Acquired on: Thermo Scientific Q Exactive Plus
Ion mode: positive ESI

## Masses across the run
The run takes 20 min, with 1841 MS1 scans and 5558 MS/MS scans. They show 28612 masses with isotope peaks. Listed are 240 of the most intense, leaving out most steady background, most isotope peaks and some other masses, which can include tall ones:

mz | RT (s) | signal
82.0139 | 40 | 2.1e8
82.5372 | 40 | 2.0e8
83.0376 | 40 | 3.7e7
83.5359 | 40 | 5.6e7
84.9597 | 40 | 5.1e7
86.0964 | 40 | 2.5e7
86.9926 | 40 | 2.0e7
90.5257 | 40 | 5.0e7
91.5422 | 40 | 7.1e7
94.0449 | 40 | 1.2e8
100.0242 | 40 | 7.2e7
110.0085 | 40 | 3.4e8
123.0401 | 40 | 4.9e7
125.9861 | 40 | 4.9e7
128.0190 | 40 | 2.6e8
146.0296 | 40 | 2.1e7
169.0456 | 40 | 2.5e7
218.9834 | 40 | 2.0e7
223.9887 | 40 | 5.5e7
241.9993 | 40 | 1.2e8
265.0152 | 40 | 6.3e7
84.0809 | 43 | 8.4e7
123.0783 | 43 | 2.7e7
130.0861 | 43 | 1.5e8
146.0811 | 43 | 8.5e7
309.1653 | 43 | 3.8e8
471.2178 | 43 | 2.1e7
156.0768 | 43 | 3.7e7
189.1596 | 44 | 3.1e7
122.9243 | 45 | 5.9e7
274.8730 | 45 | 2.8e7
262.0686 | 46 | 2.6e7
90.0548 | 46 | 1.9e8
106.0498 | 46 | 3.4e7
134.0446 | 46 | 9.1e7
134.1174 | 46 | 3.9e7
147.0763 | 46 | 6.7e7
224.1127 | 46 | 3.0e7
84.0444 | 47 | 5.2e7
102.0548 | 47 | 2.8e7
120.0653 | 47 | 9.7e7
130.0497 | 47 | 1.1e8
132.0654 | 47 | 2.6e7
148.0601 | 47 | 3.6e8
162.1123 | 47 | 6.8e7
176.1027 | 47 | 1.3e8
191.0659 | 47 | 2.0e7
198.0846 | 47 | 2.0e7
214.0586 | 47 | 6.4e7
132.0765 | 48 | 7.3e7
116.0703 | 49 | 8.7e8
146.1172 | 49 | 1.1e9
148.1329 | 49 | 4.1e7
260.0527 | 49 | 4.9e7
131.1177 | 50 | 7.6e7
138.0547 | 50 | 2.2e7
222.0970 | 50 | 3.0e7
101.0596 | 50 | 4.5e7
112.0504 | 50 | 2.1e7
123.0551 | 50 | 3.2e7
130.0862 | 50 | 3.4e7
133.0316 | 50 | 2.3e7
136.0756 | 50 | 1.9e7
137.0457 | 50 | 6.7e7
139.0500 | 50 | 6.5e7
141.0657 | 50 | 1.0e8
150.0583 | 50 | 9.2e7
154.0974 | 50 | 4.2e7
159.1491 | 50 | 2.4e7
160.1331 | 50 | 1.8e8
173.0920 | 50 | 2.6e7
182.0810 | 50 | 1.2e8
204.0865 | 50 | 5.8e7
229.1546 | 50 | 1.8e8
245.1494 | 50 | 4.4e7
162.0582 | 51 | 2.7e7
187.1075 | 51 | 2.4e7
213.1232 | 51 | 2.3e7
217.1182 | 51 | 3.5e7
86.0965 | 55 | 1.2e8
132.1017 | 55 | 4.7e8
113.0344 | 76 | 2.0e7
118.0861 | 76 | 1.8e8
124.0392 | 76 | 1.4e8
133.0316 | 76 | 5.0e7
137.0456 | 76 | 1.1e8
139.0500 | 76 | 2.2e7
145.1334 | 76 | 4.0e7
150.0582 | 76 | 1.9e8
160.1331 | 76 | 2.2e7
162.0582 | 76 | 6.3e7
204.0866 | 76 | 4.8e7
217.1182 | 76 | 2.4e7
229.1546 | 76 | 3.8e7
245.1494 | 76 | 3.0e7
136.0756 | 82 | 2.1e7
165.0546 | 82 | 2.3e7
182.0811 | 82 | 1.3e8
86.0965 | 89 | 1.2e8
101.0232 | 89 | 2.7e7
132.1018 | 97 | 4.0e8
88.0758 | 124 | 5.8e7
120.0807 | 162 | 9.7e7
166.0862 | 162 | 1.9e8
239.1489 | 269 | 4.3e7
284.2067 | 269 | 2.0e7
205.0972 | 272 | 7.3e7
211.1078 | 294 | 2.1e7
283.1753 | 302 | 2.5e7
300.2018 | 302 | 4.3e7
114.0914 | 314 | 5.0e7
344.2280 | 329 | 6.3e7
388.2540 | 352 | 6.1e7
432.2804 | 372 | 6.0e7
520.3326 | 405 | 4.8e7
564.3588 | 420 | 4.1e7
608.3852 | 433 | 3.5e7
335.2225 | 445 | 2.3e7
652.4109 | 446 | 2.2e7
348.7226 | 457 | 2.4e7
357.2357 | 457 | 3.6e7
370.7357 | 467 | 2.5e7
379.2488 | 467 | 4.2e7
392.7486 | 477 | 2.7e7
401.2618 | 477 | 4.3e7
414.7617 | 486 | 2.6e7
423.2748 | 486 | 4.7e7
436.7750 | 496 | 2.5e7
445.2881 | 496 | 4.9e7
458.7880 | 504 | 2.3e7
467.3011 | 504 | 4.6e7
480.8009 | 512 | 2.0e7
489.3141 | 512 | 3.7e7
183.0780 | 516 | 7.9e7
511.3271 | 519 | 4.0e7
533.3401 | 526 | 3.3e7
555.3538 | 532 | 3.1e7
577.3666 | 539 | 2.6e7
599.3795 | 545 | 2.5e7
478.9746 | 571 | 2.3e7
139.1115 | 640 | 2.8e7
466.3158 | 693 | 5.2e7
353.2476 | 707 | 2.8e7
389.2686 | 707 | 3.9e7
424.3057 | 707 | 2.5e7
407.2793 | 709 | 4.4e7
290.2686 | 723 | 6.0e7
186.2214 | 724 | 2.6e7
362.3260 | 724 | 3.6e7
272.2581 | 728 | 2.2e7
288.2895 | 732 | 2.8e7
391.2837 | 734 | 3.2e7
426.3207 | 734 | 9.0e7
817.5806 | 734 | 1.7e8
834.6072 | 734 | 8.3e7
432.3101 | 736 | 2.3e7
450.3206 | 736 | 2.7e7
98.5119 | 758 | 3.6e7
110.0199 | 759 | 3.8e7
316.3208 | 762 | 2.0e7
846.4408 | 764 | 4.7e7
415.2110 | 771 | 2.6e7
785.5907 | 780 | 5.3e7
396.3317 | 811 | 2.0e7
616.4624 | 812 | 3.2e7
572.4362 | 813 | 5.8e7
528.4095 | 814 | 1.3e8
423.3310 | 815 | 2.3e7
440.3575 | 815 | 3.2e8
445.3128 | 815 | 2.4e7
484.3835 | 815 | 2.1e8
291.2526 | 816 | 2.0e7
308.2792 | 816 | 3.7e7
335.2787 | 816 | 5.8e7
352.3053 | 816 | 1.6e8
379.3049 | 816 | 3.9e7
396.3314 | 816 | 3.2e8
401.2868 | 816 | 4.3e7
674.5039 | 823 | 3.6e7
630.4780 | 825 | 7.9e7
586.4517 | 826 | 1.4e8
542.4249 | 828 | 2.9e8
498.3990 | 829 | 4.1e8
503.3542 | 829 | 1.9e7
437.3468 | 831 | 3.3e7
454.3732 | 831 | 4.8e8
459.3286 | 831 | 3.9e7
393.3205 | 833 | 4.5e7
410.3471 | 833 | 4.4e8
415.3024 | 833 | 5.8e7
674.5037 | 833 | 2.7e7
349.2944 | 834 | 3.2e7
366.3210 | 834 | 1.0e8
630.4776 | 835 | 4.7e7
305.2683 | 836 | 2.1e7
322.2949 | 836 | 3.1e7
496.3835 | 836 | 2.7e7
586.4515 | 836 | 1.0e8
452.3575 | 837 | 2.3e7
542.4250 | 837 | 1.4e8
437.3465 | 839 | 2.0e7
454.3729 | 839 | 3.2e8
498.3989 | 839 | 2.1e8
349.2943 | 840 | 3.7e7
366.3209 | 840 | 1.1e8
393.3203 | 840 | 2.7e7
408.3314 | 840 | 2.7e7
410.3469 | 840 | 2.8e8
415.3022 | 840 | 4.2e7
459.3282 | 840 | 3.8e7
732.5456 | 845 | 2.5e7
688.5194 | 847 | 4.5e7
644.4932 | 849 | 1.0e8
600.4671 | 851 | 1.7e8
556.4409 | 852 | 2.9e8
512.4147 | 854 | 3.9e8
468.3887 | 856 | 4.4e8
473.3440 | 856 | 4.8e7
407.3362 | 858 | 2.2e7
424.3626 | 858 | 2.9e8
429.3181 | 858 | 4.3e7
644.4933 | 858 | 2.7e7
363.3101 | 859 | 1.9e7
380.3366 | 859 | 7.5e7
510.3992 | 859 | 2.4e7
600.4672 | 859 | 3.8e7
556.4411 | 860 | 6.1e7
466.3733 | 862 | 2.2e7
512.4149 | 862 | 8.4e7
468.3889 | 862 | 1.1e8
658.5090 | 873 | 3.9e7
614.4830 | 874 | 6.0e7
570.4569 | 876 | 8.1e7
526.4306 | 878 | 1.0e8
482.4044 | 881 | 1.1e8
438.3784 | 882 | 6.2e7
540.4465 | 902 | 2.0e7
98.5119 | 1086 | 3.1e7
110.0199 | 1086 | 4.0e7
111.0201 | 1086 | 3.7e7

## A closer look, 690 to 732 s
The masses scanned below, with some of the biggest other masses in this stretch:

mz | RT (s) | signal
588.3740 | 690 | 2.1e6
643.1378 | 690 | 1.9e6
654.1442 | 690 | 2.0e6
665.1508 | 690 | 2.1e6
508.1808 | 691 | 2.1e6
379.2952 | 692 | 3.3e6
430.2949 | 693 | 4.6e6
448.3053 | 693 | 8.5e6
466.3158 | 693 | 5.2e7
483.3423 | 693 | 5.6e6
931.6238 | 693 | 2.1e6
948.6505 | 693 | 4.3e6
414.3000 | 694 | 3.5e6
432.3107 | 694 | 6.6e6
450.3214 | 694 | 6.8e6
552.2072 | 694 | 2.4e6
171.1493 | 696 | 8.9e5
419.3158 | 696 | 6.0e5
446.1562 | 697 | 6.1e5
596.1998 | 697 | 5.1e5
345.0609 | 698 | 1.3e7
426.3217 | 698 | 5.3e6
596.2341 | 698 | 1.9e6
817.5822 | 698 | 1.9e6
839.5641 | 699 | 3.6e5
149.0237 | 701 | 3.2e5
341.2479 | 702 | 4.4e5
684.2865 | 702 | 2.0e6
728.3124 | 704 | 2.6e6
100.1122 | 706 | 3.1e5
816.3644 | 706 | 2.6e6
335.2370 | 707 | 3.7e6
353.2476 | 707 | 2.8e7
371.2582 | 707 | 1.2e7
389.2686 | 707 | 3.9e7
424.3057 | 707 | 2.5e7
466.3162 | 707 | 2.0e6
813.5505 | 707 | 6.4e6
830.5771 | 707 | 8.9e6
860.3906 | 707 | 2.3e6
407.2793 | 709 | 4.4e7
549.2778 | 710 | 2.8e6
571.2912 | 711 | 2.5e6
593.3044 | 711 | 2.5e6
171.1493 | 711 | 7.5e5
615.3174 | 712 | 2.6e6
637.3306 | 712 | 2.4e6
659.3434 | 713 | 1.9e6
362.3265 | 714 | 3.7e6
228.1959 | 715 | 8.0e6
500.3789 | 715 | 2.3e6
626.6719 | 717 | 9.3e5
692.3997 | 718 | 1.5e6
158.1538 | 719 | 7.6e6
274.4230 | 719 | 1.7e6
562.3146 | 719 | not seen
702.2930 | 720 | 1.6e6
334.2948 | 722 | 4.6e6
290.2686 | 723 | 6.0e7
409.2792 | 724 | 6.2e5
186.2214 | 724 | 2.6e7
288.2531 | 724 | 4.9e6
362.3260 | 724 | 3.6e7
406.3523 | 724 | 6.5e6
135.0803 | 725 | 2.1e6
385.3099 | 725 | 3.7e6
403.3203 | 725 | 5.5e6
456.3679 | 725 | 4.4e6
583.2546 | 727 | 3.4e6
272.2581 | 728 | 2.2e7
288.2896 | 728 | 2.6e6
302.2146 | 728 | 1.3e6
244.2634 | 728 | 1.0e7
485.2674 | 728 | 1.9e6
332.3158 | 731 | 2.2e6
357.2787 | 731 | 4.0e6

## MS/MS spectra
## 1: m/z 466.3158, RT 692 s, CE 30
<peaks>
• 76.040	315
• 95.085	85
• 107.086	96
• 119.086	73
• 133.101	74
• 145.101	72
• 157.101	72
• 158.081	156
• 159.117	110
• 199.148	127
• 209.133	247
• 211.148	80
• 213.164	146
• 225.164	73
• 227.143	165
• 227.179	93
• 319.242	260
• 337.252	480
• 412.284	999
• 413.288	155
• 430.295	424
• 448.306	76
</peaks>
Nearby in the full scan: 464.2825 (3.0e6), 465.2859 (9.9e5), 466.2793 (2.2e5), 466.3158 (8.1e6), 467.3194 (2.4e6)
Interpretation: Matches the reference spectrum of glycocholic acid. Formula C26H43NO6, ion [M+H]+, structure CC(CCC(=O)NCC(=O)O)C1CCC2C3C(O)CC4CC(O)CCC4(C)C3CC(O)C12C.
Peak assignments: 76.040 C2H6NO2+; 95.085 C7H11+; 107.086 C8H11+; 119.086 C9H11+; 145.101 C11H13+; 157.101 C12H13+; 158.081 C7H12NO3+ (*C(C)CCC(=O)NCC(=O)O); 159.117 C12H15+; 199.148 C15H19+; 209.133 C16H17+; 211.148 C16H19+; 213.164 C16H21+; 225.164 C17H21+; 227.143 C16H19O+; 227.179 C17H23+; 319.242 C24H31+; 337.252 C24H33O+; 412.284 C26H38NO3+; 430.295 C26H40NO4+; 448.306 C26H42NO5+

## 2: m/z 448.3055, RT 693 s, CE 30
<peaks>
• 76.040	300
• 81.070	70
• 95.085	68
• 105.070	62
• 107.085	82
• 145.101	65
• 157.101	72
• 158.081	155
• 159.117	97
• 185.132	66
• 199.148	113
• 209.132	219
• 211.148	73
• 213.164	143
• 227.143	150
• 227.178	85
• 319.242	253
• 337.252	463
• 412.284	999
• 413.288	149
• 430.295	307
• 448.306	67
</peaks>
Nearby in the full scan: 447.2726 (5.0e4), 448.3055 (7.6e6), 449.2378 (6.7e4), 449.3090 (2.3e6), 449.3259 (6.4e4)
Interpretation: Appears at about the same time as scan 1, and together they fit one molecule, C26H43NO6, as [M+H]+ there and [M+H-H2O]+ here. So this ion is probably C26H42NO5+.
Peak assignments: 76.040 C2H6NO2+; 81.070 C6H9+; 95.085 C7H11+; 105.070 C8H9+; 107.085 C8H11+; 145.101 C11H13+; 157.101 C12H13+; 158.081 C7H12NO3+; 159.117 C12H15+; 185.132 C14H17+; 199.148 C15H19+; 209.132 C16H17+; 211.148 C16H19+; 213.164 C16H21+; 227.143 C16H19O+; 227.178 C17H23+; 319.242 C24H31+; 337.252 C24H33O+; 412.284 C26H38NO3+; 430.295 C26H40NO4+; 448.306 C26H42NO5+ precursor

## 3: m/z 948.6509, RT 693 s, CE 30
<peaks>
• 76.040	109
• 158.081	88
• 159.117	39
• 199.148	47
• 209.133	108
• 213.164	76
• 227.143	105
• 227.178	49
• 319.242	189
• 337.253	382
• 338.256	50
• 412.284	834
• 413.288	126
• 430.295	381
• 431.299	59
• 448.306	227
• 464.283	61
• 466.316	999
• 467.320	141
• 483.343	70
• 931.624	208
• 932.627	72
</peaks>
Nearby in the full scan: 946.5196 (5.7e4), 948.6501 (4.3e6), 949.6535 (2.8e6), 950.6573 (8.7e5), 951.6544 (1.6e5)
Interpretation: Comes out with scan 1, and the two masses fit one molecule, C26H43NO6, as [M+H]+ there and [2M+NH4]+ here. [2M+NH4]+ of C26H43NO6, probably glycocholic acid, CC(CCC(=O)NCC(=O)O)C1CCC2C3C(O)CC4CC(O)CCC4(C)C3CC(O)C12C. This ion alone may not settle the call. (p = 0.72).
Peak assignments: 76.040 C2H6NO2+; 158.081 C7H12NO3+ (*C(C)CCC(=O)NCC(=O)O); 199.148 C15H19+; 209.133 C16H17+; 213.164 C16H21+; 227.143 C16H19O+; 227.178 C17H23+; 319.242 C24H31+; 337.253 C24H33O+; 412.284 C26H38NO3+; 430.295 C26H40NO4+; 448.306 C26H42NO5+; 466.316 C26H44NO6+; 483.343 C26H47N2O6+; 931.624 C52H87N2O12+

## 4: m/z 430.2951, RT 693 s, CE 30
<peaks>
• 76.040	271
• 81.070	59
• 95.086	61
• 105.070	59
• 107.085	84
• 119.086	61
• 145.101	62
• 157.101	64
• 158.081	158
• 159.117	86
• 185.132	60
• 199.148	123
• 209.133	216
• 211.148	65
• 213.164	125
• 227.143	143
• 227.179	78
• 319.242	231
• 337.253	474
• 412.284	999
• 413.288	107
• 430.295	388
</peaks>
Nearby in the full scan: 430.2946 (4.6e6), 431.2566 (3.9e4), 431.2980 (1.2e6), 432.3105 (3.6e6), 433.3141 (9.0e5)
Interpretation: Elutes with scan 1, and together they fit one molecule, C26H43NO6, as [M+H]+ there and [M+H-2H2O]+ here. That would make the ion C26H40NO4+.
Peak assignments: 76.040 C2H6NO2+; 81.070 C6H9+; 95.086 C7H11+; 105.070 C8H9+; 107.085 C8H11+; 119.086 C9H11+; 145.101 C11H13+; 157.101 C12H13+; 158.081 C7H12NO3+; 159.117 C12H15+; 185.132 C14H17+; 199.148 C15H19+; 209.133 C16H17+; 211.148 C16H19+; 213.164 C16H21+; 227.143 C16H19O+; 227.179 C17H23+; 319.242 C24H31+; 337.253 C24H33O+; 412.284 C26H38NO3+; 430.295 C26H40NO4+ precursor

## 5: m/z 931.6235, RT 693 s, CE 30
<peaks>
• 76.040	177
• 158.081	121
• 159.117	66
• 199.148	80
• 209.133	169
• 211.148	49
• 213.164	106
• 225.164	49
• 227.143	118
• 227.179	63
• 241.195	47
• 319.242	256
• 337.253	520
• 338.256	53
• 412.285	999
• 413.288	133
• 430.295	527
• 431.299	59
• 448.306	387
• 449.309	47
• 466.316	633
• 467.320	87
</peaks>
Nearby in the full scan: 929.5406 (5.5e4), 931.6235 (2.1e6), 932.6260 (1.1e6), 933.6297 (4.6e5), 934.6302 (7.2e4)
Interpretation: Appears at about the same time as scan 1, and together they fit one molecule, C26H43NO6, as [M+H]+ there and [2M+H]+ here. So this ion is probably C52H87N2O12+.
Peak assignments: 76.040 C2H6NO2+; 158.081 C7H12NO3+; 159.117 C12H15+; 199.148 C15H19+; 209.133 C16H17+; 211.148 C16H19+; 213.164 C16H21+; 225.164 C17H21+; 227.143 C16H19O+; 227.179 C17H23+; 241.195 C18H25+; 319.242 C24H31+; 337.253 C24H33O+; 412.285 C26H38NO3+; 430.295 C26H40NO4+; 448.306 C26H42NO5+; 466.316 C26H44NO6+

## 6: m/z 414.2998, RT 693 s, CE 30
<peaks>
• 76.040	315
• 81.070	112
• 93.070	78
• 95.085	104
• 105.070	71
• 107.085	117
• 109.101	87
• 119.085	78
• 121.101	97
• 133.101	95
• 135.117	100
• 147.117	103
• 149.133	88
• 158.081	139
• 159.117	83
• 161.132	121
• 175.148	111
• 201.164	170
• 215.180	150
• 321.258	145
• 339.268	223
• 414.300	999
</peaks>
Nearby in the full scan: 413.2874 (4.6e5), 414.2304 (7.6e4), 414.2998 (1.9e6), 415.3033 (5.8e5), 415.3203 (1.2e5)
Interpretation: Ion formula C26H40NO3+; adduct and structure open. (p = 1.00). Likely class: Steroids and steroid derivatives. Possibly formed in the source.
Peak assignments: 76.040 C2H6NO2+; 81.070 C6H9+; 93.070 C7H9+; 95.085 C7H11+; 105.070 C8H9+; 107.085 C8H11+; 109.101 C8H13+; 119.085 C9H11+; 121.101 C9H13+; 135.117 C10H15+; 147.117 C11H15+; 149.133 C11H17+; 158.081 C7H12NO3+; 159.117 C12H15+; 161.132 C12H17+; 175.148 C13H19+; 201.164 C15H21+; 215.180 C16H23+; 321.258 C24H33+; 339.268 C24H35O+; 414.300 C26H40NO3+ precursor

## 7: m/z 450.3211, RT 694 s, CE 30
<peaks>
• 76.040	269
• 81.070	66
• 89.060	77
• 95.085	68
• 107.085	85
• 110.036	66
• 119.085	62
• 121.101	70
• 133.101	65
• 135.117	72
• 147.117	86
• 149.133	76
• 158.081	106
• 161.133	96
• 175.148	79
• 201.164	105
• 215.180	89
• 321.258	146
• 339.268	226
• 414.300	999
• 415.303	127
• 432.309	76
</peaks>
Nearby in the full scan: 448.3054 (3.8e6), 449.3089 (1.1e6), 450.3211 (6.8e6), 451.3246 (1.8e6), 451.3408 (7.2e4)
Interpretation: Glycoursodeoxycholic acid, C26H43NO5, [M+H]+, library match (level 2). SMILES C12C(O)CC3CC(O)CCC3(C)C1CCC1(C)C(C(C)CCC(=O)NCC(=O)O)CCC21 Alternative with the same formula: glycodeoxycholic acid (CC(CCC(=O)NCC(=O)O)C1CCC2C3CCC4CC(O)CCC4(C)C3CC(O)C12C).
Peak assignments: 76.040 C2H6NO2+; 81.070 C6H9+; 95.085 C7H11+; 107.085 C8H11+; 119.085 C9H11+; 121.101 C9H13+; 135.117 C10H15+; 147.117 C11H15+; 149.133 C11H17+; 158.081 C7H12NO3+; 161.133 C12H17+; 175.148 C13H19+; 201.164 C15H21+; 215.180 C16H23+; 321.258 C24H33+; 339.268 C24H35O+; 414.300 C26H40NO3+

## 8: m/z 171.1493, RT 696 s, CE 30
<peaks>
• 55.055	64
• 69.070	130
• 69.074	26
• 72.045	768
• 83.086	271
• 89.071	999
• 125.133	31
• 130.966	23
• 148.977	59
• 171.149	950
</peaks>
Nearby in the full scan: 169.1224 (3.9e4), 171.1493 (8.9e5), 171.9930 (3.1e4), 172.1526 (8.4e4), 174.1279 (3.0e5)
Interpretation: Likely formula C9H18N2O ([M+H]+, ion C9H19N2O+). (p = 0.90).
Peak assignments: 55.055 C4H7+; 69.070 C5H9+; 72.045 C3H6NO+; 83.086 C6H11+; 89.071 C3H9N2O+; 171.149 C9H19N2O+ precursor
Ranked candidates for C9H18N2O [M+H]+: 0.28 3-Cyclohexyl-1,1-dimethylurea, CN(C)C(=O)NC1CCCCC1; 0.72 not listed

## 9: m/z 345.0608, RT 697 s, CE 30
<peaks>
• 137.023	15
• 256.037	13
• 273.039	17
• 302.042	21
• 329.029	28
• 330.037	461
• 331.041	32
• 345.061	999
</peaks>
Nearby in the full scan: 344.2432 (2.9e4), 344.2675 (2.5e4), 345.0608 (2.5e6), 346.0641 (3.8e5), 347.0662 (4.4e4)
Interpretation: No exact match. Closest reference: Herbacetin 7-methyl ether, COc1cc(O)c2c(=O)c(O)c(-c3ccc(O)cc3)oc2c1O ([M+H]+ 317.0656), shifted by +27.9949 (+CO). Ion C17H13O8+, neutral C17H12O8. The scaffold is a hypothesis.
Peak assignments: 137.023 C7H5O3+; 273.039 C14H9O6+; 329.029 C16H9O8+; 330.037 C16H10O8+•; 345.061 C17H13O8+ precursor

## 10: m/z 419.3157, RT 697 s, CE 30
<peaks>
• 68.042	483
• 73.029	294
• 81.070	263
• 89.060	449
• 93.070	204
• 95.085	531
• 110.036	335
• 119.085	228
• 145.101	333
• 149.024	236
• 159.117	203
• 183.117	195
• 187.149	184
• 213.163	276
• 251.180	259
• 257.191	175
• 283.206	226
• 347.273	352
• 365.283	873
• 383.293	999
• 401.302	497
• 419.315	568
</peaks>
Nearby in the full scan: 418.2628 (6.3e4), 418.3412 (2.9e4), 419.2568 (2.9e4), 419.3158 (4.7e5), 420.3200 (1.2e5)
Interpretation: Ion formula C26H43O4+; adduct and structure open. (p = 0.98).
Peak assignments: 73.029 C3H5O2+; 81.070 C6H9+; 93.070 C7H9+; 95.085 C7H11+; 110.036 C6H6O2+•; 119.085 C9H11+; 145.101 C11H13+; 149.024 C8H5O3+; 159.117 C12H15+; 183.117 C14H15+; 187.149 C14H19+; 213.163 C16H21+; 347.273 C26H35+; 365.283 C26H37O+; 383.293 C26H39O2+; 419.315 C26H43O4+ precursor

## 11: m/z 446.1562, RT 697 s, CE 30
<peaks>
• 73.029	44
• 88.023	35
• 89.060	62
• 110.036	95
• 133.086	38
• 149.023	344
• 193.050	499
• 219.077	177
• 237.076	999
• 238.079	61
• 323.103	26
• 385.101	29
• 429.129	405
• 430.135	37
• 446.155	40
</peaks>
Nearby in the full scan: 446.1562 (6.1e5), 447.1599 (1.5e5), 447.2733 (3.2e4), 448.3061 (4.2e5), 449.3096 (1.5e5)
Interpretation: Formula only (level 4): ion C21H24N3O8+; adduct uncertain.
Peak assignments: 73.029 C3H5O2+; 89.060 C4H9O2+; 149.023 C8H5O3+; 193.050 C10H9O4+; 219.077 C11H11N2O3+; 237.076 C12H13O5+; 429.129 C21H21N2O8+; 446.155 C21H24N3O8+ precursor

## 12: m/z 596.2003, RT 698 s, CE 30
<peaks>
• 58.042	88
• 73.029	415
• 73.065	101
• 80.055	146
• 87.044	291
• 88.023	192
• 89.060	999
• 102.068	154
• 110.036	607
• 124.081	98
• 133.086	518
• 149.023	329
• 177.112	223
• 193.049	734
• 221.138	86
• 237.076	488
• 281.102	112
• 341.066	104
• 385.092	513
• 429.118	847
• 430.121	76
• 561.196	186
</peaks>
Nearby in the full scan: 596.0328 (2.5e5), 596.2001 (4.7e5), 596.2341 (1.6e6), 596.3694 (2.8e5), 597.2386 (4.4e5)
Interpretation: By mass alone: 89.060 C4H9O2+, 87.044 C4H7O2+, 73.065 C4H9O+, 73.029 C3H5O2+. Often a marker: 89.060 (polyethylene glycol unit); isomers are possible. Formula candidates: C31H31N3NaO8+ 0.11. The spectrum may be mixed.

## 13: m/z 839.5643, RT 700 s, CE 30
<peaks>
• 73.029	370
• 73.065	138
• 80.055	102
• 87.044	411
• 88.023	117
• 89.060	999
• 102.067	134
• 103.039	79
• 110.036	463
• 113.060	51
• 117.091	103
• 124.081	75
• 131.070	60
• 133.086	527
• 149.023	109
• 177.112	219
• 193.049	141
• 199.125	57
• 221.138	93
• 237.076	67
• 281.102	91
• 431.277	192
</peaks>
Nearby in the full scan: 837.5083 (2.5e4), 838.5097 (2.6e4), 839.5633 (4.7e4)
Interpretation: [2M+Na]+ of C24H40O5; probably cholic acid, CC(CCC(=O)O)C1CCC2C3C(O)CC4CC(O)CCC4(C)C3CC(O)C12C or a near isomer. (p = 0.78). Likely class: Steroids and steroid derivatives. This ion alone may not settle the call.
Peak assignments: 73.029 C3H5O2+; 73.065 C4H9O+; 87.044 C4H7O2+; 103.039 C4H7O3+; 110.036 C6H6O2+•; 113.060 C6H9O2+; 117.091 C6H13O2+; 131.070 C6H11O3+; 149.023 C8H5O3+; 193.049 C10H9O4+; 237.076 C12H13O5+; 281.102 C14H17O6+; 431.277 C24H40NaO5+

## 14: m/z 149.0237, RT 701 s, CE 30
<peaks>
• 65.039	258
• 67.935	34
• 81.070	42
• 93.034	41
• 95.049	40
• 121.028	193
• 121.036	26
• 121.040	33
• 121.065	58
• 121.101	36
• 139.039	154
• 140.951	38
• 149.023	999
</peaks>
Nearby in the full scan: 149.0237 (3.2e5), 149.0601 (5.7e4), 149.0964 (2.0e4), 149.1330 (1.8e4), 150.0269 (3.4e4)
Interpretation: Ion formula C8H5O3+; adduct and structure open. (p = 0.97).
Peak assignments: 65.039 C5H5+; 93.034 C6H5O+; 121.028 C7H5O2+; 149.023 C8H5O3+ precursor

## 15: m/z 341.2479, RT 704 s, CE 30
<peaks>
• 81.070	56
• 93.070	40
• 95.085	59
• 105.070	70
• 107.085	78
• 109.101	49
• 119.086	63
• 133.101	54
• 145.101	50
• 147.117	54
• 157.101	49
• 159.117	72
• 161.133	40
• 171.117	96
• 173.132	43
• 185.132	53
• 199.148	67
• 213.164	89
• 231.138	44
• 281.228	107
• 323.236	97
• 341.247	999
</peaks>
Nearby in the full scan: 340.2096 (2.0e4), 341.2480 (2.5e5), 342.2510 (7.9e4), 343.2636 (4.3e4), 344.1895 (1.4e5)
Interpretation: Ion formula C23H33O2+; adduct and structure open. (p = 1.00). Likely class: Steroids and steroid derivatives.
Peak assignments: 81.070 C6H9+; 93.070 C7H9+; 95.085 C7H11+; 105.070 C8H9+; 107.085 C8H11+; 109.101 C8H13+; 119.086 C9H11+; 145.101 C11H13+; 147.117 C11H15+; 157.101 C12H13+; 159.117 C12H15+; 161.133 C12H17+; 171.117 C13H15+; 173.132 C13H17+; 185.132 C14H17+; 199.148 C15H19+; 213.164 C16H21+; 231.138 C15H19O2+; 281.228 C21H29+; 323.236 C23H31O+; 341.247 C23H33O2+ precursor

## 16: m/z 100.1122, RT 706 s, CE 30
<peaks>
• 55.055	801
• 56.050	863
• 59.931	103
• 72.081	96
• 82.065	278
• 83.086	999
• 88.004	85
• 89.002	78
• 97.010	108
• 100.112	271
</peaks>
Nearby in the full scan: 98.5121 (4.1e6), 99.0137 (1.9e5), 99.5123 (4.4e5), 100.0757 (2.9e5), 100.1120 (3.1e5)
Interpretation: Likely formula C6H13N ([M+H]+, ion C6H14N+). (p = 0.99).
Peak assignments: 55.055 C4H7+; 56.050 C3H6N+; 72.081 C4H10N+; 83.086 C6H11+; 100.112 C6H14N+ precursor
Ranked candidates for C6H13N [M+H]+: 0.29 Cyclohexylamine, NC1CCCCC1; 0.71 not listed

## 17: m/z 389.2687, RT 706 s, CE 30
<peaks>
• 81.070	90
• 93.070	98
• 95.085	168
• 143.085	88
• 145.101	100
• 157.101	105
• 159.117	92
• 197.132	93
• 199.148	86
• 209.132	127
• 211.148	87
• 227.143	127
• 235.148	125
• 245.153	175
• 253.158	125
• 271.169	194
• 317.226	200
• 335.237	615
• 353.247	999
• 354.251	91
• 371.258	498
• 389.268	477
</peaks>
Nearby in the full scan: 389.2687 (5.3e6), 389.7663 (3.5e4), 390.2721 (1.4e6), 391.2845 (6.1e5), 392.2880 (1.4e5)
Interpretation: Ion formula C24H37O4+; adduct and structure open. (p = 1.00).
Peak assignments: 81.070 C6H9+; 93.070 C7H9+; 95.085 C7H11+; 143.085 C11H11+; 145.101 C11H13+; 157.101 C12H13+; 159.117 C12H15+; 197.132 C15H17+; 199.148 C15H19+; 209.132 C16H17+; 211.148 C16H19+; 227.143 C16H19O+; 245.153 C16H21O2+; 271.169 C18H23O2+; 317.226 C24H29+; 335.237 C24H31O+; 353.247 C24H33O2+; 371.258 C24H35O3+; 389.268 C24H37O4+ precursor

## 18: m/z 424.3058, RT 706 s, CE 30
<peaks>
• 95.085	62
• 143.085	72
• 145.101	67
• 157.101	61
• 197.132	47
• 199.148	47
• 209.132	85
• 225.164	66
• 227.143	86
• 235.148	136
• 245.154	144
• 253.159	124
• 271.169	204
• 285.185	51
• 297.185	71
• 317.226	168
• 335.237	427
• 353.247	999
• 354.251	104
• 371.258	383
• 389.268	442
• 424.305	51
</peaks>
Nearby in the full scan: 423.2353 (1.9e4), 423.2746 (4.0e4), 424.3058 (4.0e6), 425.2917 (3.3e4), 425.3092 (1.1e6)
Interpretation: Tentatively 7-Ketodeoxycholic acid, CC(CCC(=O)O)C1CCC2C3C(=O)CC4CC(O)CCC4(C)C3CC(O)C12C (C24H38O5, [M+NH4]+). (p = 0.67).
Peak assignments: 95.085 C7H11+; 143.085 C11H11+; 145.101 C11H13+; 157.101 C12H13+; 197.132 C15H17+; 199.148 C15H19+; 209.132 C16H17+; 225.164 C17H21+; 227.143 C16H19O+; 335.237 C24H31O+; 353.247 C24H33O2+; 371.258 C24H35O3+; 389.268 C24H37O4+; 424.305 C24H42NO5+ precursor
Ranked candidates for C24H38O5 [M+NH4]+: 0.67 7-Ketodeoxycholic acid, CC(CCC(=O)O)C1CCC2C3C(=O)CC4CC(O)CCC4(C)C3CC(O)C12C; 0.33 not listed

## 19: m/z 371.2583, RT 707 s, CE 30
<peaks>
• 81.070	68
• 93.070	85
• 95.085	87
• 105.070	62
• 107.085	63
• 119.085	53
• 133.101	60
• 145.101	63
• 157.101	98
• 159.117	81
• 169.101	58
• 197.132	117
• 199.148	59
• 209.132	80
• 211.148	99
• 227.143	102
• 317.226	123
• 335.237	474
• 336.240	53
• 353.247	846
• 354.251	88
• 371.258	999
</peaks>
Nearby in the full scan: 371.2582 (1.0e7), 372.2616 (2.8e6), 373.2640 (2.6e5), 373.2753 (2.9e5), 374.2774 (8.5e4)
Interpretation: Comes out with scan 18, and the two masses fit one molecule, C24H38O5, as [M+NH4]+ there and [M+H-2H2O]+ here. The ion is then C24H35O3+.
Peak assignments: 81.070 C6H9+; 93.070 C7H9+; 95.085 C7H11+; 105.070 C8H9+; 107.085 C8H11+; 119.085 C9H11+; 145.101 C11H13+; 157.101 C12H13+; 159.117 C12H15+; 169.101 C13H13+; 197.132 C15H17+; 199.148 C15H19+; 209.132 C16H17+; 211.148 C16H19+; 227.143 C16H19O+; 317.226 C24H29+; 335.237 C24H31O+; 353.247 C24H33O2+; 371.258 C24H35O3+ precursor

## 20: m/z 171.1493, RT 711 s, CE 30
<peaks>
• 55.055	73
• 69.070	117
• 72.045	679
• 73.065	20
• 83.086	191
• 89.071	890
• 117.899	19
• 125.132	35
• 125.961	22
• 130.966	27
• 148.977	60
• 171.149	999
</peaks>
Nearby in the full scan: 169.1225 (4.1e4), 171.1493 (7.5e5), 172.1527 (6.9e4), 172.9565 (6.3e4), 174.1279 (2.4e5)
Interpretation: Likely formula C9H18N2O ([M+H]+, ion C9H19N2O+). (p = 0.89).
Peak assignments: 55.055 C4H7+; 69.070 C5H9+; 72.045 C3H6NO+; 83.086 C6H11+; 89.071 C3H9N2O+; 171.149 C9H19N2O+ precursor
Ranked candidates for C9H18N2O [M+H]+: 0.28 3-Cyclohexyl-1,1-dimethylurea, CN(C)C(=O)NC1CCCCC1; 0.72 not listed

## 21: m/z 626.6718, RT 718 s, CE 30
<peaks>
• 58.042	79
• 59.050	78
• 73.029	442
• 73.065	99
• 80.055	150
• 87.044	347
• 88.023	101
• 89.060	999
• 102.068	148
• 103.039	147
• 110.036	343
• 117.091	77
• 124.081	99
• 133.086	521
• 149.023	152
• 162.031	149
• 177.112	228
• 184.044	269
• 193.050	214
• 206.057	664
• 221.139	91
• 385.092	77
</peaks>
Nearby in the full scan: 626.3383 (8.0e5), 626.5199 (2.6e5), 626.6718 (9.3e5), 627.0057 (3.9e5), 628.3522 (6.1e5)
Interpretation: By mass alone: 117.091 C6H13O2+, 103.039 C4H7O3+, 89.060 C4H9O2+, 87.044 C4H7O2+, 73.065 C4H9O+, 73.029 C3H5O2+, 59.050 C3H7O+. Often a marker: 89.060 (polyethylene glycol unit); isomers are possible. The spectrum may be mixed.

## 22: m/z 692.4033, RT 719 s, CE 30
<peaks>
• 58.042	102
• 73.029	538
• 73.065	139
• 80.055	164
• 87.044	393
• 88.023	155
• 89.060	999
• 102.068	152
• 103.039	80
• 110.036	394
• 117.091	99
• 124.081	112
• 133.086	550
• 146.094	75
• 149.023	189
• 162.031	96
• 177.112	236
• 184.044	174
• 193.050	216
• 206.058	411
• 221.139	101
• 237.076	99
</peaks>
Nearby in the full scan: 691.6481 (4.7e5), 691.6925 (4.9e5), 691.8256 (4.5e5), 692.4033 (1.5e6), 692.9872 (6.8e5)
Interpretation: By mass alone: 117.091 C6H13O2+, 103.039 C4H7O3+, 89.060 C4H9O2+, 87.044 C4H7O2+, 73.065 C4H9O+, 73.029 C3H5O2+. Often a marker: 89.060 (polyethylene glycol unit); isomers are possible. Formula candidates: C30H62NO16+ 0.15. The spectrum may be mixed.

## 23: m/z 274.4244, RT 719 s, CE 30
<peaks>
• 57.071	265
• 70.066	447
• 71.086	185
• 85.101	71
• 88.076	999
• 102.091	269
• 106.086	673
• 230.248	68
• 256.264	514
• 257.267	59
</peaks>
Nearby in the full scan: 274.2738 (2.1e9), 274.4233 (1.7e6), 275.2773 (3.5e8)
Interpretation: By mass alone: 71.086 C5H11+, 70.066 C4H8N+, 57.071 C4H9+. Often a marker: 70.066 (proline immonium); isomers are possible. The spectrum may be mixed.

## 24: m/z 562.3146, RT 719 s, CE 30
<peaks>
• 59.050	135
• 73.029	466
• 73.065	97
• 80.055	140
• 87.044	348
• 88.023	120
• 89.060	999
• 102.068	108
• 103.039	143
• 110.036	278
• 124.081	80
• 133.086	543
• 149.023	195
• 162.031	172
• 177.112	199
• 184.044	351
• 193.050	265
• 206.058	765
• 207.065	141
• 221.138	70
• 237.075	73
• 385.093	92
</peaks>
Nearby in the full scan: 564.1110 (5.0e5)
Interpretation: Formula candidates: C27H49NO9P+ 0.65. If right, neutral C27H48NO9P, [M+H]+. If C27H49NO9P+: peaks explained: 237.075 C12H13O5+, 221.138 C10H21O5+, 207.065 C11H11O4+, 206.058 C7H13NO4P+, 193.050 C10H9O4+, 177.112 C8H17O4+, 162.031 C5H9NO3P+, 149.023 C8H5O3+, 103.039 C4H7O3+, 89.060 C4H9O2+, 87.044 C4H7O2+, 73.065 C4H9O+, 73.029 C3H5O2+, 59.050 C3H7O+.

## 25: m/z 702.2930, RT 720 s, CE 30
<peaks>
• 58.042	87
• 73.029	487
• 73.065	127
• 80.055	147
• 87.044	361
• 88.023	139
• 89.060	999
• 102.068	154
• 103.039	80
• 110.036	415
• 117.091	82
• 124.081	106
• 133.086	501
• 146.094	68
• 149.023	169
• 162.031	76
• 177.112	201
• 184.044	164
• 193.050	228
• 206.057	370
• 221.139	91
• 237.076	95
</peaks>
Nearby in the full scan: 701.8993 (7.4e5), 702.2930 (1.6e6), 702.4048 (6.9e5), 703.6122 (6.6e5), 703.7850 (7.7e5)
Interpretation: By mass alone: 117.091 C6H13O2+, 103.039 C4H7O3+, 89.060 C4H9O2+, 87.044 C4H7O2+, 73.065 C4H9O+, 73.029 C3H5O2+. Often a marker: 89.060 (polyethylene glycol unit); isomers are possible. The spectrum may be mixed.

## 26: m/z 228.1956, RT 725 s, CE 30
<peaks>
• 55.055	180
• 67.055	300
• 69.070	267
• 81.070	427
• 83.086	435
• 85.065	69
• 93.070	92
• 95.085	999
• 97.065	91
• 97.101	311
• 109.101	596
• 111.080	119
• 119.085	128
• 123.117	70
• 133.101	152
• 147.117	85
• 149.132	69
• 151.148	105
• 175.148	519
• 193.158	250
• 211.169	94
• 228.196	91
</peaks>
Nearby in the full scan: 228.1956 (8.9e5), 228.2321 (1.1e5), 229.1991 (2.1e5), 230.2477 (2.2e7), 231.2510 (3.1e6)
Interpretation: Ion formula C13H26NO2+; adduct and structure open. (p = 1.00).
Peak assignments: 55.055 C4H7+; 67.055 C5H7+; 69.070 C5H9+; 81.070 C6H9+; 83.086 C6H11+; 85.065 C5H9O+; 93.070 C7H9+; 95.085 C7H11+; 97.065 C6H9O+; 97.101 C7H13+; 109.101 C8H13+; 111.080 C7H11O+; 119.085 C9H11+; 123.117 C9H15+; 147.117 C11H15+; 149.132 C11H17+; 151.148 C11H19+; 175.148 C13H19+; 193.158 C13H21O+; 211.169 C13H23O2+; 228.196 C13H26NO2+ precursor

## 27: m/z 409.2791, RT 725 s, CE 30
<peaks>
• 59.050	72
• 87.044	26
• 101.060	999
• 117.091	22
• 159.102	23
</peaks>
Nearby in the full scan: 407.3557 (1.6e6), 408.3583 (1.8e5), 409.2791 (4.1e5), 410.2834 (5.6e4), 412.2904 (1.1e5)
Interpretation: Likely formula C20H40O8 ([M+H]+, ion C20H41O8+). (p = 0.79).
Peak assignments: 59.050 C3H7O+; 101.060 C5H9O2+

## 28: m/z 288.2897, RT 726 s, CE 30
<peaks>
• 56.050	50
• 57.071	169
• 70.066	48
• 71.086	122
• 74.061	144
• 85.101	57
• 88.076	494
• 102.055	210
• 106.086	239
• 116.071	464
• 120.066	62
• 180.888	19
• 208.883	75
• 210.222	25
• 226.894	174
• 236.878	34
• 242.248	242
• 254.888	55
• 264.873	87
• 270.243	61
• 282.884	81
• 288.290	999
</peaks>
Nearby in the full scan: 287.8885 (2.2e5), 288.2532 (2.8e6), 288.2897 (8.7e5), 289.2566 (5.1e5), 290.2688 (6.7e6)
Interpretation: Ion formula C17H38NO2+; adduct and structure open. (p = 1.00).
Peak assignments: 57.071 C4H9+; 71.086 C5H11+; 85.101 C6H13+; 210.222 C14H28N+; 242.248 C15H32NO+; 288.290 C17H38NO2+ precursor

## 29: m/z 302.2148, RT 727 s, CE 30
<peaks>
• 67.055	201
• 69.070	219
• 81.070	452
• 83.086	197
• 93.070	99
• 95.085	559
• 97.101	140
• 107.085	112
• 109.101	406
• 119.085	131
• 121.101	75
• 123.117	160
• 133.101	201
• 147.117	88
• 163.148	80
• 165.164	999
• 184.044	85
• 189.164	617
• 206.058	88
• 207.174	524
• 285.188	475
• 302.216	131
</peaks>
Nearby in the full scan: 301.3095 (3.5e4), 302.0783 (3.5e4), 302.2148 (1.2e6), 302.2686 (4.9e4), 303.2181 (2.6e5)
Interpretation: Best ion formula, uncertain: C16H32NO2S+. (p = 0.81).
Peak assignments: 67.055 C5H7+; 69.070 C5H9+; 81.070 C6H9+; 83.086 C6H11+; 93.070 C7H9+; 95.085 C7H11+; 97.101 C7H13+; 107.085 C8H11+; 109.101 C8H13+; 119.085 C9H11+; 121.101 C9H13+; 123.117 C9H15+; 147.117 C11H15+; 163.148 C12H19+; 165.164 C12H21+; 189.164 C14H21+; 207.174 C14H23O+; 285.188 C16H29O2S+; 302.216 C16H32NO2S+ precursor

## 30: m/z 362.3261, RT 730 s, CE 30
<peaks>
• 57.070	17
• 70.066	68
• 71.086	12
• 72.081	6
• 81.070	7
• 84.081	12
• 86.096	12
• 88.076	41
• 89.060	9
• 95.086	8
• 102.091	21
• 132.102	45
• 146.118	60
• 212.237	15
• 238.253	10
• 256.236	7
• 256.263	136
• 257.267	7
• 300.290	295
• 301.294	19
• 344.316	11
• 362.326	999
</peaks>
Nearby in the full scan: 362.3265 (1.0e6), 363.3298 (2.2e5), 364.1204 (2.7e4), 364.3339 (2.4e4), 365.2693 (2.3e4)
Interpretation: Ion formula C20H44NO4+; adduct and structure open. (p = 1.00).
Peak assignments: 57.070 C4H9+; 70.066 C4H8N+; 71.086 C5H11+; 84.081 C5H10N+; 86.096 C5H12N+; 88.076 C4H10NO+; 102.091 C5H12NO+; 132.102 C6H14NO2+; 146.118 C7H16NO2+; 212.237 C14H30N+; 256.263 C16H34NO+; 300.290 C18H38NO2+; 362.326 C20H44NO4+ precursor

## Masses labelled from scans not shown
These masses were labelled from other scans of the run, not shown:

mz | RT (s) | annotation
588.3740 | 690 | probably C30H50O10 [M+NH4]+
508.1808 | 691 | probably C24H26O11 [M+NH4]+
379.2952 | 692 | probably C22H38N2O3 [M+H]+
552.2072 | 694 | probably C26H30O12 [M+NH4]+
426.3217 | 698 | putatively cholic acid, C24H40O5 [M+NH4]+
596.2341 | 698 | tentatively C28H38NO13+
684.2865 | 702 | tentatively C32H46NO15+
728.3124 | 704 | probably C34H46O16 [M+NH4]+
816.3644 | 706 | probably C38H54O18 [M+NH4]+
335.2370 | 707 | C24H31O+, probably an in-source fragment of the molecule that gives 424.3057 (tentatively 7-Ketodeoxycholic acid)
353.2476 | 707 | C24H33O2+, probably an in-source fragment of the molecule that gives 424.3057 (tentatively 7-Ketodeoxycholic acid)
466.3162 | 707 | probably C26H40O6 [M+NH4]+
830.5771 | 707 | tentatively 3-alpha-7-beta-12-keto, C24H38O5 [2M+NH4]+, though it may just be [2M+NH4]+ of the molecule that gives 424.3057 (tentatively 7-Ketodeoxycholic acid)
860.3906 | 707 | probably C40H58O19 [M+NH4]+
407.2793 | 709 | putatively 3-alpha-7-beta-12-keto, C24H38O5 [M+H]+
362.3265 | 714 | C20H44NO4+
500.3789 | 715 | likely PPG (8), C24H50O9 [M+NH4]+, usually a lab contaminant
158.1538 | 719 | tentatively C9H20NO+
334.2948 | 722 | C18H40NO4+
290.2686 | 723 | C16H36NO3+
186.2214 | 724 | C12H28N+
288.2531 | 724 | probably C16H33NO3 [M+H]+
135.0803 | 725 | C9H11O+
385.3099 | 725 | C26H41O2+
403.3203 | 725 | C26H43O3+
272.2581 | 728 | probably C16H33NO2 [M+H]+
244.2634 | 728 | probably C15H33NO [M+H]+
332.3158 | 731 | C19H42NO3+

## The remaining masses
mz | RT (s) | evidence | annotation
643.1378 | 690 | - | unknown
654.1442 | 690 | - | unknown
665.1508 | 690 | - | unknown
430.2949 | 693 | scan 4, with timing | probably [M+H-2H2O]+ of the molecule that gives 466.3158 (putatively glycocholic acid)
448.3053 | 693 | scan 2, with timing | probably [M+H-H2O]+ of the molecule that gives 466.3158 (putatively glycocholic acid)
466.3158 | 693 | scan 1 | putatively glycocholic acid, C26H43NO6 [M+H]+
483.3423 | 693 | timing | probably [M+NH4]+ of the molecule that gives 466.3158 (putatively glycocholic acid)
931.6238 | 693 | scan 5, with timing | probably [2M+H]+ of the molecule that gives 466.3158 (putatively glycocholic acid)
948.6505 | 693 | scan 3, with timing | probably [2M+NH4]+ of the molecule that gives 466.3158 (putatively glycocholic acid)
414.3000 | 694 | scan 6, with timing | probably [M+H-2H2O]+ of the molecule that gives 450.3214 (putatively Glycoursodeoxycholic acid or an isomer)
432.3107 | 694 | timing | probably [M+H-H2O]+ of the molecule that gives 450.3214 (putatively Glycoursodeoxycholic acid or an isomer)
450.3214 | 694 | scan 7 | putatively Glycoursodeoxycholic acid or an isomer, C26H43NO5 [M+H]+
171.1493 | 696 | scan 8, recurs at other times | probably C9H18N2O [M+H]+ (perhaps background, or a peak's tail)
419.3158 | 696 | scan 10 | C26H43O4+
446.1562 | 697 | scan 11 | C21H24N3O8+
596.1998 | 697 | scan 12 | unknown
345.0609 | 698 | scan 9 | probably C17H12O8 [M+H]+
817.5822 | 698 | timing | probably [2M+H]+ of the molecule that gives 426.3217 (putatively cholic acid)
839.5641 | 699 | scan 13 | likely cholic acid or an isomer, C24H40O5 [2M+Na]+
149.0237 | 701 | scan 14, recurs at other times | C8H5O3+ (perhaps background, or a peak's tail)
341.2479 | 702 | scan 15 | C23H33O2+
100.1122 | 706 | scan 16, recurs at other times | probably C6H13N [M+H]+ (perhaps background, or a peak's tail)
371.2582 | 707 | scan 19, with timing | probably [M+H-2H2O]+ of the molecule that gives 424.3057 (tentatively 7-Ketodeoxycholic acid)
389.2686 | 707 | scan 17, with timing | probably [M+H-H2O]+ of the molecule that gives 424.3057 (tentatively 7-Ketodeoxycholic acid)
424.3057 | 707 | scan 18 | tentatively 7-Ketodeoxycholic acid, C24H38O5 [M+NH4]+
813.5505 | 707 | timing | probably [2M+H]+ of the molecule that gives 424.3057 (tentatively 7-Ketodeoxycholic acid)
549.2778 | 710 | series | probably an ethoxylated polymer, in a series 44.026 Da apart in neutral mass
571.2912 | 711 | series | probably an ethoxylated polymer, in a series 44.026 Da apart in neutral mass
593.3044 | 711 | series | probably an ethoxylated polymer, in a series 44.026 Da apart in neutral mass
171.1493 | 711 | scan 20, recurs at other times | probably C9H18N2O [M+H]+ (perhaps background, or a peak's tail)
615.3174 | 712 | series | probably an ethoxylated polymer, in a series 44.026 Da apart in neutral mass
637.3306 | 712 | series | probably an ethoxylated polymer, in a series 44.026 Da apart in neutral mass
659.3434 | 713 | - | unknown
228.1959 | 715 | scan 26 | C13H26NO2+
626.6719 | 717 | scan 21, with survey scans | probably an isotope peak of 626.3383
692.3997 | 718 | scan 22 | unknown
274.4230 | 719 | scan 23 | unknown
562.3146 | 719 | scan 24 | unknown
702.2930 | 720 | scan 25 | unknown
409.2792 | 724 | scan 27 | probably C20H40O8 [M+H]+
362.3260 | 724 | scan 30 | C20H44NO4+
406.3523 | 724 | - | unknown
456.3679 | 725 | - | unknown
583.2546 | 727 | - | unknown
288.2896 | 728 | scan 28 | C17H38NO2+
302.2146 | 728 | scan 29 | tentatively C16H32NO2S+
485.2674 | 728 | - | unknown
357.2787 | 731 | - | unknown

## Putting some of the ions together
- At 693 s, 6 masses probably come from one molecule, putatively glycocholic acid (C26H43NO6): 466.3158 [M+H]+, 483.3423 [M+NH4]+, 448.3053 [M+H-H2O]+, 430.2949 [M+H-2H2O]+, 931.6238 [2M+H]+ and 948.6505 [2M+NH4]+.
- At 694 s, 3 masses probably come from one molecule, putatively Glycoursodeoxycholic acid or an isomer (C26H43NO5): 450.3214 [M+H]+, 432.3107 [M+H-H2O]+ and 414.3000 [M+H-2H2O]+.
- At 698 s, 2 masses probably come from one molecule, putatively cholic acid (C24H40O5): 426.3217 [M+NH4]+ and 817.5822 [2M+H]+.
- At 707 s, 6 masses probably come from one molecule, tentatively 7-Ketodeoxycholic acid (C24H38O5): 424.3057 [M+NH4]+, 389.2686 [M+H-H2O]+, 371.2582 [M+H-2H2O]+, 813.5505 [2M+H]+, 335.2370 fragment and 353.2476 fragment.